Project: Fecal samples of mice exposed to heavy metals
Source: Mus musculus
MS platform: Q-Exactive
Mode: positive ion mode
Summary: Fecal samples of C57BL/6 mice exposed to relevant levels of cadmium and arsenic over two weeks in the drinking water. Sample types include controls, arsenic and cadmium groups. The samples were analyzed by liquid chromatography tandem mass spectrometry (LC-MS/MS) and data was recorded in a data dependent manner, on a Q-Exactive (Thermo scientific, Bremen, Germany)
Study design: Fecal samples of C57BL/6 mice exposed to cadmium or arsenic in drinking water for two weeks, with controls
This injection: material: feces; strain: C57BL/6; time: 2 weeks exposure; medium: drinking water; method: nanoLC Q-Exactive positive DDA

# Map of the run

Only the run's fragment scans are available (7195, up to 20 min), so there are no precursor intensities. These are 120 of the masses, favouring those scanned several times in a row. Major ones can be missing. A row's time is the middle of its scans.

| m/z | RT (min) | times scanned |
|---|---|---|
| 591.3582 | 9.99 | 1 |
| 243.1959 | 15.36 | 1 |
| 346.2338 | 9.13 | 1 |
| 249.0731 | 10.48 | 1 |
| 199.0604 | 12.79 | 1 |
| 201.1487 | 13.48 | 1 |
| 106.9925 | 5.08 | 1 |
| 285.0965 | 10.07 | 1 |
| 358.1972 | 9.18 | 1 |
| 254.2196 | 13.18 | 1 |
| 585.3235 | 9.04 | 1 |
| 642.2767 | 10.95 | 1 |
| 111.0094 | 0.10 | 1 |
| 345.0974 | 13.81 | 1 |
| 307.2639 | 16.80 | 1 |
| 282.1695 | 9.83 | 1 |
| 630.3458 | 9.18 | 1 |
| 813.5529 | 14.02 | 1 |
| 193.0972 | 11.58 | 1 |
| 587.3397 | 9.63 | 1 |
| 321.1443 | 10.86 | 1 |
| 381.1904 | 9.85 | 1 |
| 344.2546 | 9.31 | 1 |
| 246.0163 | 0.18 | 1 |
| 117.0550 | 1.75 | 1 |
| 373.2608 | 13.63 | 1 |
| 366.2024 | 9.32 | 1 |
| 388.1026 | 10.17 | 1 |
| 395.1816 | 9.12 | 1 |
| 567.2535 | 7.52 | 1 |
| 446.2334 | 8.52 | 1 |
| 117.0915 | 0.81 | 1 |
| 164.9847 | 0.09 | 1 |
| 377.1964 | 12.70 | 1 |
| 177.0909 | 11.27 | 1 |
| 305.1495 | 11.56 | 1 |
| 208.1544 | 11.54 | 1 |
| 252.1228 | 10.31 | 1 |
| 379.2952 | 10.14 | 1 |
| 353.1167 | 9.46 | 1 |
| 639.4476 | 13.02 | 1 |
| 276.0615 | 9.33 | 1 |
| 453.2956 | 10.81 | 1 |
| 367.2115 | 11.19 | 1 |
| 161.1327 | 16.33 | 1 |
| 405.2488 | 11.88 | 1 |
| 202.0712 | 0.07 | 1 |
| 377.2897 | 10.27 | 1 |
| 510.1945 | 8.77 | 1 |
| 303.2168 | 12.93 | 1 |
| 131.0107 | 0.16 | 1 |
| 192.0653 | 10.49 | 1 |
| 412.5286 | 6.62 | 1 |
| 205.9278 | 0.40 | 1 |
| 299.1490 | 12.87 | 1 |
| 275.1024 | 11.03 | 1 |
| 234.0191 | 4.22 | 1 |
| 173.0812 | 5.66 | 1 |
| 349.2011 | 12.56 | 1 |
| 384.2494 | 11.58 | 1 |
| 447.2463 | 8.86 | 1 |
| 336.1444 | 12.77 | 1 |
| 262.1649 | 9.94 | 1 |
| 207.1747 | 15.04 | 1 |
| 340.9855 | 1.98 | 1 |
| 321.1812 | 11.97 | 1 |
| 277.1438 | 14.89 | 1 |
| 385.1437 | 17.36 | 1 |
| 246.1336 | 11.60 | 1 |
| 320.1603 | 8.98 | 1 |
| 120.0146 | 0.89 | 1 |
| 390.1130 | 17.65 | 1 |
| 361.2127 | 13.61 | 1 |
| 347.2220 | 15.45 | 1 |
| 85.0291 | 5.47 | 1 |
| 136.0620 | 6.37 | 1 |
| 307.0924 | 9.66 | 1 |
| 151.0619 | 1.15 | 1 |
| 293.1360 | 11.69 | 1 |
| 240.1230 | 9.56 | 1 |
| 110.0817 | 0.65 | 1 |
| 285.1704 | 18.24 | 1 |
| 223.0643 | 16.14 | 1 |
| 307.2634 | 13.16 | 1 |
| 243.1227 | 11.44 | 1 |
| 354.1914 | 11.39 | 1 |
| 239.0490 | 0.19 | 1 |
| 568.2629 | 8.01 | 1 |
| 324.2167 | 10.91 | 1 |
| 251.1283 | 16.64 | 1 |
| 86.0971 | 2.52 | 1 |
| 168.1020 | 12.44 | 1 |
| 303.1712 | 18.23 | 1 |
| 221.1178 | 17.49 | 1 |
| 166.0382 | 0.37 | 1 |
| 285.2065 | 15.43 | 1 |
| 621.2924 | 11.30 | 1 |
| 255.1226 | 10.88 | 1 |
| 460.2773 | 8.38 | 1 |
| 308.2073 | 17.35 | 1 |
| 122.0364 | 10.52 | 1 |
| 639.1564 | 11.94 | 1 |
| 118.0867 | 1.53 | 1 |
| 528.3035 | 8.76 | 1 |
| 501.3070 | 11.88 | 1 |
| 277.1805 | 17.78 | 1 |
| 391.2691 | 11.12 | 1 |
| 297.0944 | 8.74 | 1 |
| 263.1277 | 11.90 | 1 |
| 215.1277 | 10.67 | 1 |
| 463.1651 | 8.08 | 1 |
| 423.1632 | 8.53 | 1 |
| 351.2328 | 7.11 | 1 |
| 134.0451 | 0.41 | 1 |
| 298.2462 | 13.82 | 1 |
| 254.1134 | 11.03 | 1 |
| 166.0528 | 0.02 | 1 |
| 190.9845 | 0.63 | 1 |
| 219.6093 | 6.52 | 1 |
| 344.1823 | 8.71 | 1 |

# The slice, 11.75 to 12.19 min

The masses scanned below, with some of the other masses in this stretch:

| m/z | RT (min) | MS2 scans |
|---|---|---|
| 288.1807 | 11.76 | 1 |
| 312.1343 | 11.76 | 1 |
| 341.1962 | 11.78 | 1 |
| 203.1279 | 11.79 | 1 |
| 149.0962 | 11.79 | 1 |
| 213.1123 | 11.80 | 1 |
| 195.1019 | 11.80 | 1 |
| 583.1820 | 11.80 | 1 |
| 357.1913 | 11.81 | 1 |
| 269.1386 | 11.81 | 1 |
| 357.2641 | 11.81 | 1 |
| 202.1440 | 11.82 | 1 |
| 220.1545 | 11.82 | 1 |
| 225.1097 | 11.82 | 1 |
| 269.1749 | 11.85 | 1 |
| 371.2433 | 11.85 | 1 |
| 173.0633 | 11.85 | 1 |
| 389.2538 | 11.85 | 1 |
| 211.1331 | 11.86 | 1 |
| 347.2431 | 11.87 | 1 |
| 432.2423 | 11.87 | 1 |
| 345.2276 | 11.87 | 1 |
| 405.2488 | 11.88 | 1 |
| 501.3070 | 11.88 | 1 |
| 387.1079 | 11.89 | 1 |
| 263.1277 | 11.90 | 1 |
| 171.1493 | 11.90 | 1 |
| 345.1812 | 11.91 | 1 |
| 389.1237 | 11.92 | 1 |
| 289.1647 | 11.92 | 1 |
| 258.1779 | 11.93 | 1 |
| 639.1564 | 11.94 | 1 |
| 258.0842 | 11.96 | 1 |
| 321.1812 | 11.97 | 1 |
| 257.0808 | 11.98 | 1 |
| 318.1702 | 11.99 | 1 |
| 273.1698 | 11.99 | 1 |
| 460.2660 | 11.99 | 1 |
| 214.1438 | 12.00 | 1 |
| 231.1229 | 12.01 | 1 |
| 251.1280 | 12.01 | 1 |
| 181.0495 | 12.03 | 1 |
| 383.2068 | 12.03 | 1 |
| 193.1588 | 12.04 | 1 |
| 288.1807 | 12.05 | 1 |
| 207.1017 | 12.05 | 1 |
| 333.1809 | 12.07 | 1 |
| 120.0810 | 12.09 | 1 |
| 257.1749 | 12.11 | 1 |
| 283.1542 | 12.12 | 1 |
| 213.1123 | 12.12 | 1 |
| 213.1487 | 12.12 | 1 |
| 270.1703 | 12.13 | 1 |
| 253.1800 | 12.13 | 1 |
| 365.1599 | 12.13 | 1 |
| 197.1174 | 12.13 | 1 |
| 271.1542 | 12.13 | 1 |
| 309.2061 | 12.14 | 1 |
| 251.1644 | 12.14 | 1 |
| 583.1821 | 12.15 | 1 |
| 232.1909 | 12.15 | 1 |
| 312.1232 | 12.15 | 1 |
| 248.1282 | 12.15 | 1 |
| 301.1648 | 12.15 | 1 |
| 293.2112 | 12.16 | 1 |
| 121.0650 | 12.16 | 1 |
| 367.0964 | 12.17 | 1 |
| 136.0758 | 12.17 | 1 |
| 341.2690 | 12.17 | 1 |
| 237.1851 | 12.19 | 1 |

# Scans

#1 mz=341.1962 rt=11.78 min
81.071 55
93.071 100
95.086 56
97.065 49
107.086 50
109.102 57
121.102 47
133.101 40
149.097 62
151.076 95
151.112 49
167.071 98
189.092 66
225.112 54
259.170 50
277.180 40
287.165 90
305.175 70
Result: Losses from the precursor: 2 H2O to 305.175, 3 H2O to 287.165, CH2O2 + H2O to 277.180. By mass alone: 133.101 C10H13+, 121.102 C9H13+, 109.102 C8H13+, 107.086 C8H11+, 95.086 C7H11+, 93.071 C7H9+, 81.071 C6H9+.

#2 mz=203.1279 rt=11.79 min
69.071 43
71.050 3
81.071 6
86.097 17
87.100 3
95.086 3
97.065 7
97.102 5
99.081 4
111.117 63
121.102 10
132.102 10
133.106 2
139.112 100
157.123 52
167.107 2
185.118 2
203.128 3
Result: Losses from the precursor: CH2O2 to 157.123, CH2O2 + H2O to 139.112. By mass alone: 111.117 C8H15+, 97.102 C7H13+, 86.097 C5H12N+, 81.071 C6H9+, 69.071 C5H9+. Possible markers: 86.097 (leucine or isoleucine immonium).

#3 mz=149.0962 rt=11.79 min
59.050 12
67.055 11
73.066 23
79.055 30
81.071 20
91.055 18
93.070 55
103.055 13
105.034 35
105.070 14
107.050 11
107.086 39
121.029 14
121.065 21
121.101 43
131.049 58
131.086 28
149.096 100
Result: Composition C10H13O+; not identified further. (p = 1.00).
Peak formulas, by exact mass:
m/z 59.050 C3H7O+
m/z 67.055 C5H7+
m/z 73.066 C4H9O+
m/z 79.055 C6H7+
m/z 81.071 C6H9+
m/z 91.055 C7H7+
m/z 93.070 C7H9+
m/z 103.055 C8H7+
m/z 105.034 C7H5O+
m/z 105.070 C8H9+
m/z 107.050 C7H7O+
m/z 107.086 C8H11+
m/z 121.065 C8H9O+
m/z 121.101 C9H13+
m/z 131.086 C10H11+
m/z 149.096 C10H13O+ (precursor)

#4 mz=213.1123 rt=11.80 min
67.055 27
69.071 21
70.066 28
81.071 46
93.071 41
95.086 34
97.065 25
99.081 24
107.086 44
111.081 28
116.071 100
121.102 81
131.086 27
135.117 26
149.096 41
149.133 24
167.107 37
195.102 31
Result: Losses from the precursor: H2O to 195.102, CH2O2 to 167.107, CH2O2 + H2O to 149.096, C5H8O4 to 81.071. By mass alone: 135.117 C10H15+, 121.102 C9H13+, 107.086 C8H11+, 95.086 C7H11+, 93.071 C7H9+, 81.071 C6H9+, 70.066 C4H8N+, 69.071 C5H9+, 67.055 C5H7+. Possible markers: 70.066 (proline immonium).

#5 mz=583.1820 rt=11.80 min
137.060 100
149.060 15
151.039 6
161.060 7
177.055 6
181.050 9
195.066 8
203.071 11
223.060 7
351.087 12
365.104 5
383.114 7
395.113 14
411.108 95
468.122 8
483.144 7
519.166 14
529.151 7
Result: Tentative composition C30H31O12+. This scan alone may not settle the call. (p = 0.72).
Peak formulas, by exact mass:
m/z 137.060 C8H9O2+
m/z 149.060 C9H9O2+
m/z 151.039 C8H7O3+
m/z 161.060 C10H9O2+
m/z 177.055 C10H9O3+
m/z 181.050 C9H9O4+
m/z 195.066 C10H11O4+
m/z 203.071 C12H11O3+
m/z 223.060 C11H11O5+
m/z 351.087 C20H15O6+
m/z 365.104 C21H17O6+
m/z 383.114 C21H19O7+
m/z 395.113 C22H19O7+
m/z 411.108 C22H19O8+
m/z 483.144 C29H23O7+
m/z 519.166 C29H27O9+
m/z 529.151 C30H25O9+

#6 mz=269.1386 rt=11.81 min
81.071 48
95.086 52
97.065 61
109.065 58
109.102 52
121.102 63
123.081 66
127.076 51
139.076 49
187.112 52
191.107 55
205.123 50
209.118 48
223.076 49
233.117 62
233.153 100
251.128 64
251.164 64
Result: Composition C14H21O5+; not identified further. (p = 0.99).
Peak formulas, by exact mass:
m/z 81.071 C6H9+
m/z 95.086 C7H11+
m/z 97.065 C6H9O+
m/z 109.065 C7H9O+
m/z 109.102 C8H13+
m/z 121.102 C9H13+
m/z 123.081 C8H11O+
m/z 127.076 C7H11O2+
m/z 139.076 C8H11O2+
m/z 187.112 C13H15O+
m/z 191.107 C12H15O2+
m/z 205.123 C13H17O2+
m/z 209.118 C12H17O3+
m/z 251.128 C14H19O4+

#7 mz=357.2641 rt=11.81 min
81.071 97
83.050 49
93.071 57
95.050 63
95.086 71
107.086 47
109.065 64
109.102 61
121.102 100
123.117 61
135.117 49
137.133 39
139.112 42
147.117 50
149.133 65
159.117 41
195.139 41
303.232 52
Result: Likely formula C20H36O5 ([M+H]+, ion C20H37O5+). (p = 0.77).
Peak formulas, by exact mass:
m/z 81.071 C6H9+
m/z 83.050 C5H7O+
m/z 93.071 C7H9+
m/z 95.050 C6H7O+
m/z 95.086 C7H11+
m/z 107.086 C8H11+
m/z 109.065 C7H9O+
m/z 109.102 C8H13+
m/z 121.102 C9H13+
m/z 123.117 C9H15+
m/z 135.117 C10H15+
m/z 137.133 C10H17+
m/z 139.112 C9H15O+
m/z 147.117 C11H15+
m/z 149.133 C11H17+
m/z 159.117 C12H15+
m/z 195.139 C12H19O2+
m/z 303.232 C20H31O2+

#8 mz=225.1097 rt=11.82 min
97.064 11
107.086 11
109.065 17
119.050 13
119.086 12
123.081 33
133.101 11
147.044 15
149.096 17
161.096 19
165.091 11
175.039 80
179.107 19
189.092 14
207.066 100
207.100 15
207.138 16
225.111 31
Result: Tentative composition C10H18NaO4+. This scan alone may not settle the call. Much of the strong signal is not assigned to this ion.

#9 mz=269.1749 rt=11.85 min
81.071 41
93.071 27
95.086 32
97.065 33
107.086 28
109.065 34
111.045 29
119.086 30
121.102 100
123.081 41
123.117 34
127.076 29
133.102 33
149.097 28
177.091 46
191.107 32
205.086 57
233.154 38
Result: Likely formula C15H24O4 ([M+H]+, ion C15H25O4+). (p = 0.85).
Peak formulas, by exact mass:
m/z 81.071 C6H9+
m/z 93.071 C7H9+
m/z 95.086 C7H11+
m/z 97.065 C6H9O+
m/z 107.086 C8H11+
m/z 109.065 C7H9O+
m/z 111.045 C6H7O2+
m/z 119.086 C9H11+
m/z 121.102 C9H13+
m/z 123.081 C8H11O+
m/z 123.117 C9H15+
m/z 127.076 C7H11O2+
m/z 133.102 C10H13+
m/z 149.097 C10H13O+
m/z 191.107 C12H15O2+
m/z 233.154 C15H21O2+

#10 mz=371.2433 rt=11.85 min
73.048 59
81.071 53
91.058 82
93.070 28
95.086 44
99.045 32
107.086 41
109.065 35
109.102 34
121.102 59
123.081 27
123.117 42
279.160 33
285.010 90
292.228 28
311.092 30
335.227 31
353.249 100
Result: Composition C20H35O6+; not identified further. This ion alone may not settle the call. (p = 0.94).
Peak formulas, by exact mass:
m/z 81.071 C6H9+
m/z 93.070 C7H9+
m/z 95.086 C7H11+
m/z 99.045 C5H7O2+
m/z 107.086 C8H11+
m/z 109.065 C7H9O+
m/z 109.102 C8H13+
m/z 121.102 C9H13+
m/z 123.081 C8H11O+
m/z 123.117 C9H15+

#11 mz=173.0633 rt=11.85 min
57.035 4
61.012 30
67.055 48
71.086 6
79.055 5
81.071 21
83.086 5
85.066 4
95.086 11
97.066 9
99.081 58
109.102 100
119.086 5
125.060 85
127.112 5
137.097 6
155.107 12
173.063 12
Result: Likely formula C8H12O2S ([M+H]+, ion C8H13O2S+). (p = 0.87).
Peak formulas, by exact mass:
m/z 57.035 C3H5O+
m/z 61.012 C2H5S+
m/z 67.055 C5H7+
m/z 71.086 C5H11+
m/z 79.055 C6H7+
m/z 81.071 C6H9+
m/z 83.086 C6H11+
m/z 95.086 C7H11+
m/z 97.066 C6H9O+
m/z 99.081 C6H11O+
m/z 109.102 C8H13+
m/z 125.060 C7H9O2+
m/z 173.063 C8H13O2S+ (precursor)

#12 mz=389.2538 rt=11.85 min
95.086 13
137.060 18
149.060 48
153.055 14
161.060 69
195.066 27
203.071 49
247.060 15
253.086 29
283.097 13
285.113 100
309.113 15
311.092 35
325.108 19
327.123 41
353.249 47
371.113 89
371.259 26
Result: By mass alone: 95.086 C7H11+.

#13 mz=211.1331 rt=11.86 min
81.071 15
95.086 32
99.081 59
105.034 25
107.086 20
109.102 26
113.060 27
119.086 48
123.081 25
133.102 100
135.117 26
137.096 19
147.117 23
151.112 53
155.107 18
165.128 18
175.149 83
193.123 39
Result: Likely formula C12H18O3 ([M+H]+, ion C12H19O3+). (p = 0.81).
Peak formulas, by exact mass:
m/z 81.071 C6H9+
m/z 95.086 C7H11+
m/z 99.081 C6H11O+
m/z 105.034 C7H5O+
m/z 107.086 C8H11+
m/z 109.102 C8H13+
m/z 113.060 C6H9O2+
m/z 119.086 C9H11+
m/z 123.081 C8H11O+
m/z 133.102 C10H13+
m/z 135.117 C10H15+
m/z 137.096 C9H13O+
m/z 147.117 C11H15+
m/z 151.112 C10H15O+
m/z 155.107 C9H15O2+
m/z 165.128 C11H17O+
m/z 193.123 C12H17O2+

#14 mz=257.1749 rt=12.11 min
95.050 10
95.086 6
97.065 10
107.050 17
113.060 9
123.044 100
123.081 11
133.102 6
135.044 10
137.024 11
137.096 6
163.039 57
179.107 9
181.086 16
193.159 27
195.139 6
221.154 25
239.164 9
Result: Likely formula C14H24O4 ([M+H]+, ion C14H25O4+). (p = 0.92).
Peak formulas, by exact mass:
m/z 95.050 C6H7O+
m/z 95.086 C7H11+
m/z 97.065 C6H9O+
m/z 107.050 C7H7O+
m/z 113.060 C6H9O2+
m/z 123.044 C7H7O2+
m/z 123.081 C8H11O+
m/z 133.102 C10H13+
m/z 135.044 C8H7O2+
m/z 137.096 C9H13O+
m/z 179.107 C11H15O2+
m/z 193.159 C13H21O+
m/z 195.139 C12H19O2+
m/z 221.154 C14H21O2+
m/z 239.164 C14H23O3+

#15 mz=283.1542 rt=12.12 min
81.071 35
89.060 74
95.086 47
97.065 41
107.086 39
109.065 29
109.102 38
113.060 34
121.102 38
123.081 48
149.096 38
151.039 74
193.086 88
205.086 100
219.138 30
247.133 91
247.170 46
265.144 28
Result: Likely formula C15H22O5 ([M+H]+, ion C15H23O5+). (p = 0.98).
Peak formulas, by exact mass:
m/z 81.071 C6H9+
m/z 89.060 C4H9O2+
m/z 95.086 C7H11+
m/z 97.065 C6H9O+
m/z 107.086 C8H11+
m/z 109.065 C7H9O+
m/z 109.102 C8H13+
m/z 113.060 C6H9O2+
m/z 121.102 C9H13+
m/z 123.081 C8H11O+
m/z 149.096 C10H13O+
m/z 151.039 C8H7O3+
m/z 193.086 C11H13O3+
m/z 205.086 C12H13O3+
m/z 219.138 C14H19O2+
m/z 247.133 C15H19O3+
m/z 265.144 C15H21O4+

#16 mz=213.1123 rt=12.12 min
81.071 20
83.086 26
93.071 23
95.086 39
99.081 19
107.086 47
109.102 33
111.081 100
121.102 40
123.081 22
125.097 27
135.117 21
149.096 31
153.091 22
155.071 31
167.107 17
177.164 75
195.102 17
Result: Composition C11H17O4+; not identified further. (p = 0.99).
Peak formulas, by exact mass:
m/z 81.071 C6H9+
m/z 83.086 C6H11+
m/z 93.071 C7H9+
m/z 95.086 C7H11+
m/z 99.081 C6H11O+
m/z 107.086 C8H11+
m/z 109.102 C8H13+
m/z 111.081 C7H11O+
m/z 121.102 C9H13+
m/z 123.081 C8H11O+
m/z 125.097 C8H13O+
m/z 135.117 C10H15+
m/z 149.096 C10H13O+
m/z 153.091 C9H13O2+
m/z 155.071 C8H11O3+
m/z 167.107 C10H15O2+
m/z 195.102 C11H15O3+

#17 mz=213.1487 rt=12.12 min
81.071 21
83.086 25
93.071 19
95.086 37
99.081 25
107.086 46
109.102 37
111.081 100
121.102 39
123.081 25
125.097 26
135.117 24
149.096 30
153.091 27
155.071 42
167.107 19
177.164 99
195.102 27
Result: Composition C12H21O3+; not identified further. (p = 1.00).
Peak formulas, by exact mass:
m/z 81.071 C6H9+
m/z 83.086 C6H11+
m/z 93.071 C7H9+
m/z 95.086 C7H11+
m/z 99.081 C6H11O+
m/z 107.086 C8H11+
m/z 109.102 C8H13+
m/z 111.081 C7H11O+
m/z 121.102 C9H13+
m/z 123.081 C8H11O+
m/z 125.097 C8H13O+
m/z 135.117 C10H15+
m/z 149.096 C10H13O+
m/z 153.091 C9H13O2+
m/z 155.071 C8H11O3+
m/z 167.107 C10H15O2+

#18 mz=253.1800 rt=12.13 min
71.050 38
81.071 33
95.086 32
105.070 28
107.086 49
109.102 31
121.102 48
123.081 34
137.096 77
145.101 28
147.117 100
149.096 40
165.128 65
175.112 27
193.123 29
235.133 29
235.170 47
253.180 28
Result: Composition C15H25O3+; not identified further. (p = 1.00).
Peak formulas, by exact mass:
m/z 71.050 C4H7O+
m/z 81.071 C6H9+
m/z 95.086 C7H11+
m/z 105.070 C8H9+
m/z 107.086 C8H11+
m/z 109.102 C8H13+
m/z 121.102 C9H13+
m/z 123.081 C8H11O+
m/z 137.096 C9H13O+
m/z 147.117 C11H15+
m/z 149.096 C10H13O+
m/z 165.128 C11H17O+
m/z 175.112 C12H15O+
m/z 193.123 C12H17O2+
m/z 235.170 C15H23O2+
m/z 253.180 C15H25O3+ (precursor)

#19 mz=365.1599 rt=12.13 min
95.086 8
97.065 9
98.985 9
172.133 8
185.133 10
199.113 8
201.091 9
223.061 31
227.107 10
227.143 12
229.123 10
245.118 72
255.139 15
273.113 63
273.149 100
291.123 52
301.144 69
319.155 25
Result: Likely formula C19H24O7 ([M+H]+, ion C19H25O7+). (p = 0.86).
Peak formulas, by exact mass:
m/z 95.086 C7H11+
m/z 97.065 C6H9O+
m/z 185.133 C14H17+
m/z 199.113 C14H15O+
m/z 201.091 C13H13O2+
m/z 223.061 C11H11O5+
m/z 227.107 C15H15O2+
m/z 227.143 C16H19O+
m/z 229.123 C15H17O2+
m/z 245.118 C15H17O3+
m/z 255.139 C17H19O2+
m/z 273.113 C16H17O4+
m/z 273.149 C17H21O3+
m/z 291.123 C16H19O5+
m/z 301.144 C18H21O4+
m/z 319.155 C18H23O5+

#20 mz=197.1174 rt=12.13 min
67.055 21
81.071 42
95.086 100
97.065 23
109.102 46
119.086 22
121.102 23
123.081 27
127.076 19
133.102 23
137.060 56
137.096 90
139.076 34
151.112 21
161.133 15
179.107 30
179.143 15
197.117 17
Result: Composition C11H17O3+; not identified further. (p = 1.00).
Peak formulas, by exact mass:
m/z 67.055 C5H7+
m/z 81.071 C6H9+
m/z 95.086 C7H11+
m/z 97.065 C6H9O+
m/z 109.102 C8H13+
m/z 119.086 C9H11+
m/z 121.102 C9H13+
m/z 123.081 C8H11O+
m/z 127.076 C7H11O2+
m/z 133.102 C10H13+
m/z 137.060 C8H9O2+
m/z 137.096 C9H13O+
m/z 139.076 C8H11O2+
m/z 151.112 C10H15O+
m/z 179.107 C11H15O2+
m/z 197.117 C11H17O3+ (precursor)

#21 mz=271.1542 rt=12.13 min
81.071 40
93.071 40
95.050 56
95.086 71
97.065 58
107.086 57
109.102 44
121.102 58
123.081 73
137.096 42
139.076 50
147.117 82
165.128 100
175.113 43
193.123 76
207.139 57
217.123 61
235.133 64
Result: Composition C14H23O5+; not identified further. (p = 1.00).
Peak formulas, by exact mass:
m/z 81.071 C6H9+
m/z 93.071 C7H9+
m/z 95.050 C6H7O+
m/z 95.086 C7H11+
m/z 97.065 C6H9O+
m/z 107.086 C8H11+
m/z 109.102 C8H13+
m/z 121.102 C9H13+
m/z 123.081 C8H11O+
m/z 137.096 C9H13O+
m/z 139.076 C8H11O2+
m/z 147.117 C11H15+
m/z 165.128 C11H17O+
m/z 175.113 C12H15O+
m/z 193.123 C12H17O2+
m/z 207.139 C13H19O2+
m/z 217.123 C14H17O2+
m/z 235.133 C14H19O3+

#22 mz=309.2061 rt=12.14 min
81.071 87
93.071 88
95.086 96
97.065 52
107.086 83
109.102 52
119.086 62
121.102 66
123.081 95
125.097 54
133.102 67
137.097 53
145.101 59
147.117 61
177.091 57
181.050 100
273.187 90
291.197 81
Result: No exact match. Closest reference: FA 18:2;O3 ([M+H-H2O]+ 311.2217), shifted by -2.0157 (-H2). That gives C18H29O4+. The scaffold is a hypothesis.
Peak formulas, by exact mass:
m/z 81.071 C6H9+
m/z 93.071 C7H9+
m/z 95.086 C7H11+
m/z 97.065 C6H9O+
m/z 107.086 C8H11+
m/z 109.102 C8H13+
m/z 119.086 C9H11+
m/z 121.102 C9H13+
m/z 123.081 C8H11O+
m/z 125.097 C8H13O+
m/z 133.102 C10H13+
m/z 137.097 C9H13O+
m/z 145.101 C11H13+
m/z 147.117 C11H15+
m/z 273.187 C18H25O2+
m/z 291.197 C18H27O3+

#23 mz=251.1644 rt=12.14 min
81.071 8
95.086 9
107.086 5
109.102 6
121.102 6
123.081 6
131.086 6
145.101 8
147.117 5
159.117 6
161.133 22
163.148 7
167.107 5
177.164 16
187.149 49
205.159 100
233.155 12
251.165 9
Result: Likely formula C15H22O3 ([M+H]+, ion C15H23O3+). (p = 0.89).
Peak formulas, by exact mass:
m/z 81.071 C6H9+
m/z 95.086 C7H11+
m/z 107.086 C8H11+
m/z 109.102 C8H13+
m/z 121.102 C9H13+
m/z 123.081 C8H11O+
m/z 131.086 C10H11+
m/z 145.101 C11H13+
m/z 147.117 C11H15+
m/z 159.117 C12H15+
m/z 161.133 C12H17+
m/z 163.148 C12H19+
m/z 167.107 C10H15O2+
m/z 177.164 C13H21+
m/z 187.149 C14H19+
m/z 205.159 C14H21O+
m/z 233.155 C15H21O2+
m/z 251.165 C15H23O3+ (precursor)

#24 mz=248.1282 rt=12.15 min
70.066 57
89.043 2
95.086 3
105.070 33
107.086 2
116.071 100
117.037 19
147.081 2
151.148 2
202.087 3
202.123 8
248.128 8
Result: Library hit: O=C(O)C1CCCN1C(=O)CCc1ccccc1; C14H17NO3; [M+H]+.
Peak formulas, by exact mass:
m/z 70.066 C4H8N+ pyrrolinium (proline/pyrrolidine immonium)
m/z 105.070 C8H9+ (*CCc1ccccc1)
m/z 116.071 C5H10NO2+ (*N1CCCC1C(=O)O)
m/z 202.123 C13H16NO+
m/z 248.128 C14H18NO3+ (precursor)

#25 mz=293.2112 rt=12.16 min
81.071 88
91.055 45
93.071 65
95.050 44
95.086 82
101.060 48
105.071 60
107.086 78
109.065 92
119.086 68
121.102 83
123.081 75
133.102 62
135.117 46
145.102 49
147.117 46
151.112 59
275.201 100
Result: Composition C18H29O3+; not identified further. (p = 1.00). Likely class: Fatty Acyls.
Peak formulas, by exact mass:
m/z 81.071 C6H9+
m/z 91.055 C7H7+
m/z 93.071 C7H9+
m/z 95.050 C6H7O+
m/z 95.086 C7H11+
m/z 101.060 C5H9O2+
m/z 105.071 C8H9+
m/z 107.086 C8H11+
m/z 109.065 C7H9O+
m/z 119.086 C9H11+
m/z 121.102 C9H13+
m/z 123.081 C8H11O+
m/z 133.102 C10H13+
m/z 135.117 C10H15+
m/z 145.102 C11H13+
m/z 147.117 C11H15+
m/z 151.112 C10H15O+
m/z 275.201 C18H27O2+

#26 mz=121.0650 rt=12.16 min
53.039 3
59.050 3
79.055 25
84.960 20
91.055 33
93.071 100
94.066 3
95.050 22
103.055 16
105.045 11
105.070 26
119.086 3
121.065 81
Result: Composition C8H9O+; not identified further. (p = 1.00). Likely class: Benzene and substituted derivatives.
Peak formulas, by exact mass:
m/z 79.055 C6H7+
m/z 91.055 C7H7+
m/z 93.071 C7H9+
m/z 95.050 C6H7O+
m/z 103.055 C8H7+
m/z 121.065 C8H9O+ (precursor)

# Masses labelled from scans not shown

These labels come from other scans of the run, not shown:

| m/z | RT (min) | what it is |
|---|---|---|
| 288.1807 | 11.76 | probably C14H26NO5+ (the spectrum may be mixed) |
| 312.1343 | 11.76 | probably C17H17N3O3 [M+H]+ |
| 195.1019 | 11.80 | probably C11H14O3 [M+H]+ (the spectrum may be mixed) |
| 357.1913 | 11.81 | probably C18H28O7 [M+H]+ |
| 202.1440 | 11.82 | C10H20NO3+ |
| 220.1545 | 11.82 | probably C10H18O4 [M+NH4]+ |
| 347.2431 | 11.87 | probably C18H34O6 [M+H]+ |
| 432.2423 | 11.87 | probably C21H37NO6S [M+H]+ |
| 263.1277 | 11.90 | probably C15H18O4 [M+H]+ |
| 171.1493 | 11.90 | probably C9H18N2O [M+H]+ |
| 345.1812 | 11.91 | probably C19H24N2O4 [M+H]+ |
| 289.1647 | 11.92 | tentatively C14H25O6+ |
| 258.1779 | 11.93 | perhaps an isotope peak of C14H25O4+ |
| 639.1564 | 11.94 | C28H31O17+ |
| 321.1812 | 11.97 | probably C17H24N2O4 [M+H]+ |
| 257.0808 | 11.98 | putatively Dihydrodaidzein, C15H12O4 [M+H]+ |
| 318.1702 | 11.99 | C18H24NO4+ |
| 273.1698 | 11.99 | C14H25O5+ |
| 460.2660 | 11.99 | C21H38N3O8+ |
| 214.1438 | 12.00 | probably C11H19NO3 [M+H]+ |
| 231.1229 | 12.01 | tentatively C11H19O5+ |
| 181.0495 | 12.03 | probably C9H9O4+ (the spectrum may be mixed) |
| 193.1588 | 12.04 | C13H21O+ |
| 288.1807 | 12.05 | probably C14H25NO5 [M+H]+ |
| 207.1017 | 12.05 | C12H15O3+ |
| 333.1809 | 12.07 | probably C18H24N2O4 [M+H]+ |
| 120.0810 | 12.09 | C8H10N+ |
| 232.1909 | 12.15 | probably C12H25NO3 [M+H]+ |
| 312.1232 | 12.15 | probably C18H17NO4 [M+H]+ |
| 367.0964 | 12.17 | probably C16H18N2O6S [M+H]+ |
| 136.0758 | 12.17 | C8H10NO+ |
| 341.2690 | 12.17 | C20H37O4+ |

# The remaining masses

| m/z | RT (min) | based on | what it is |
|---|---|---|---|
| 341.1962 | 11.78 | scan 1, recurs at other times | unlabelled (perhaps background, or a peak's tail) |
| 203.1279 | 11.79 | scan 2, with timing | probably [M+H]+ of the molecule that gives 220.1545 (C10H18O4) |
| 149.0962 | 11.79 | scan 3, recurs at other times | C10H13O+ (perhaps background, or a peak's tail) |
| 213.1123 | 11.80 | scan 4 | unlabelled |
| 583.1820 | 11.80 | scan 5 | tentatively C30H31O12+ |
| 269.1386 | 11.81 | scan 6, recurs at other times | C14H21O5+ (perhaps background, or a peak's tail) |
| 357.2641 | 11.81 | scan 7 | probably C20H36O5 [M+H]+ |
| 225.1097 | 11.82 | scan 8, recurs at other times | tentatively C10H18NaO4+ (the spectrum may be mixed) (perhaps background, or a peak's tail) |
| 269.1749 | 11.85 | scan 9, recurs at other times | probably C15H24O4 [M+H]+ (perhaps background, or a peak's tail) |
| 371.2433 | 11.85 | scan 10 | probably C20H35O6+ |
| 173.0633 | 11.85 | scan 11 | probably C8H12O2S [M+H]+ |
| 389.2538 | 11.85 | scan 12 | unlabelled |
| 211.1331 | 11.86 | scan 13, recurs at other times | probably C12H18O3 [M+H]+ (perhaps background, or a peak's tail) |
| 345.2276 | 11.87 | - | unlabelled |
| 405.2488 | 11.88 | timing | probably [2M+H]+ of the molecule that gives 220.1545 (C10H18O4) |
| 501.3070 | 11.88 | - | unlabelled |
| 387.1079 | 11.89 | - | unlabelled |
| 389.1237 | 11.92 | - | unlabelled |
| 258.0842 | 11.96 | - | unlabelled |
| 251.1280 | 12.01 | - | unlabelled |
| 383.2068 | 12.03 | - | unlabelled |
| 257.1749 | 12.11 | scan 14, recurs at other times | probably C14H24O4 [M+H]+ (perhaps background, or a peak's tail) |
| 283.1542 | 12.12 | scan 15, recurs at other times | probably C15H22O5 [M+H]+ (perhaps background, or a peak's tail) |
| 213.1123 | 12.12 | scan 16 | C11H17O4+ |
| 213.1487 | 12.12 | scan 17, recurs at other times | C12H21O3+ (perhaps background, or a peak's tail) |
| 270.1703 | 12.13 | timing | probably [M+H-H2O]+ of the molecule that gives 288.1807 (C14H25NO5) |
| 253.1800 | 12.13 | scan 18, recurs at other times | C15H25O3+ (perhaps background, or a peak's tail) |
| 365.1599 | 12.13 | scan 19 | probably C19H24O7 [M+H]+ |
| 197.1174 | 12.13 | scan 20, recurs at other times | C11H17O3+ (perhaps background, or a peak's tail) |
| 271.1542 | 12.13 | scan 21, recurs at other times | C14H23O5+ (perhaps background, or a peak's tail) |
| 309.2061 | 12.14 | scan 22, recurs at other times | C18H29O4+ (perhaps background, or a peak's tail) |
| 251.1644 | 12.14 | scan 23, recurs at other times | probably C15H22O3 [M+H]+ (perhaps background, or a peak's tail) |
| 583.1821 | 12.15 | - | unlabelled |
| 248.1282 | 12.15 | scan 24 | putatively O=C(O)C1CCCN1C(=O)CCc1ccccc1, C14H17NO3 [M+H]+ |
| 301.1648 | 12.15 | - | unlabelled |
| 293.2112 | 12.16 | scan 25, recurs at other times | C18H29O3+ (perhaps background, or a peak's tail) |
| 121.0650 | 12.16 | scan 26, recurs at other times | C8H9O+ (perhaps background, or a peak's tail) |
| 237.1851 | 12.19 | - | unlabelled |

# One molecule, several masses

- At 11.82 min, 3 masses probably come from one molecule, C10H18O4: 220.1545 [M+NH4]+, 203.1279 [M+H]+ and 405.2488 [2M+H]+.
- At 12.05 min, 2 masses probably come from one molecule, C14H25NO5: 288.1807 [M+H]+ and 270.1703 [M+H-H2O]+.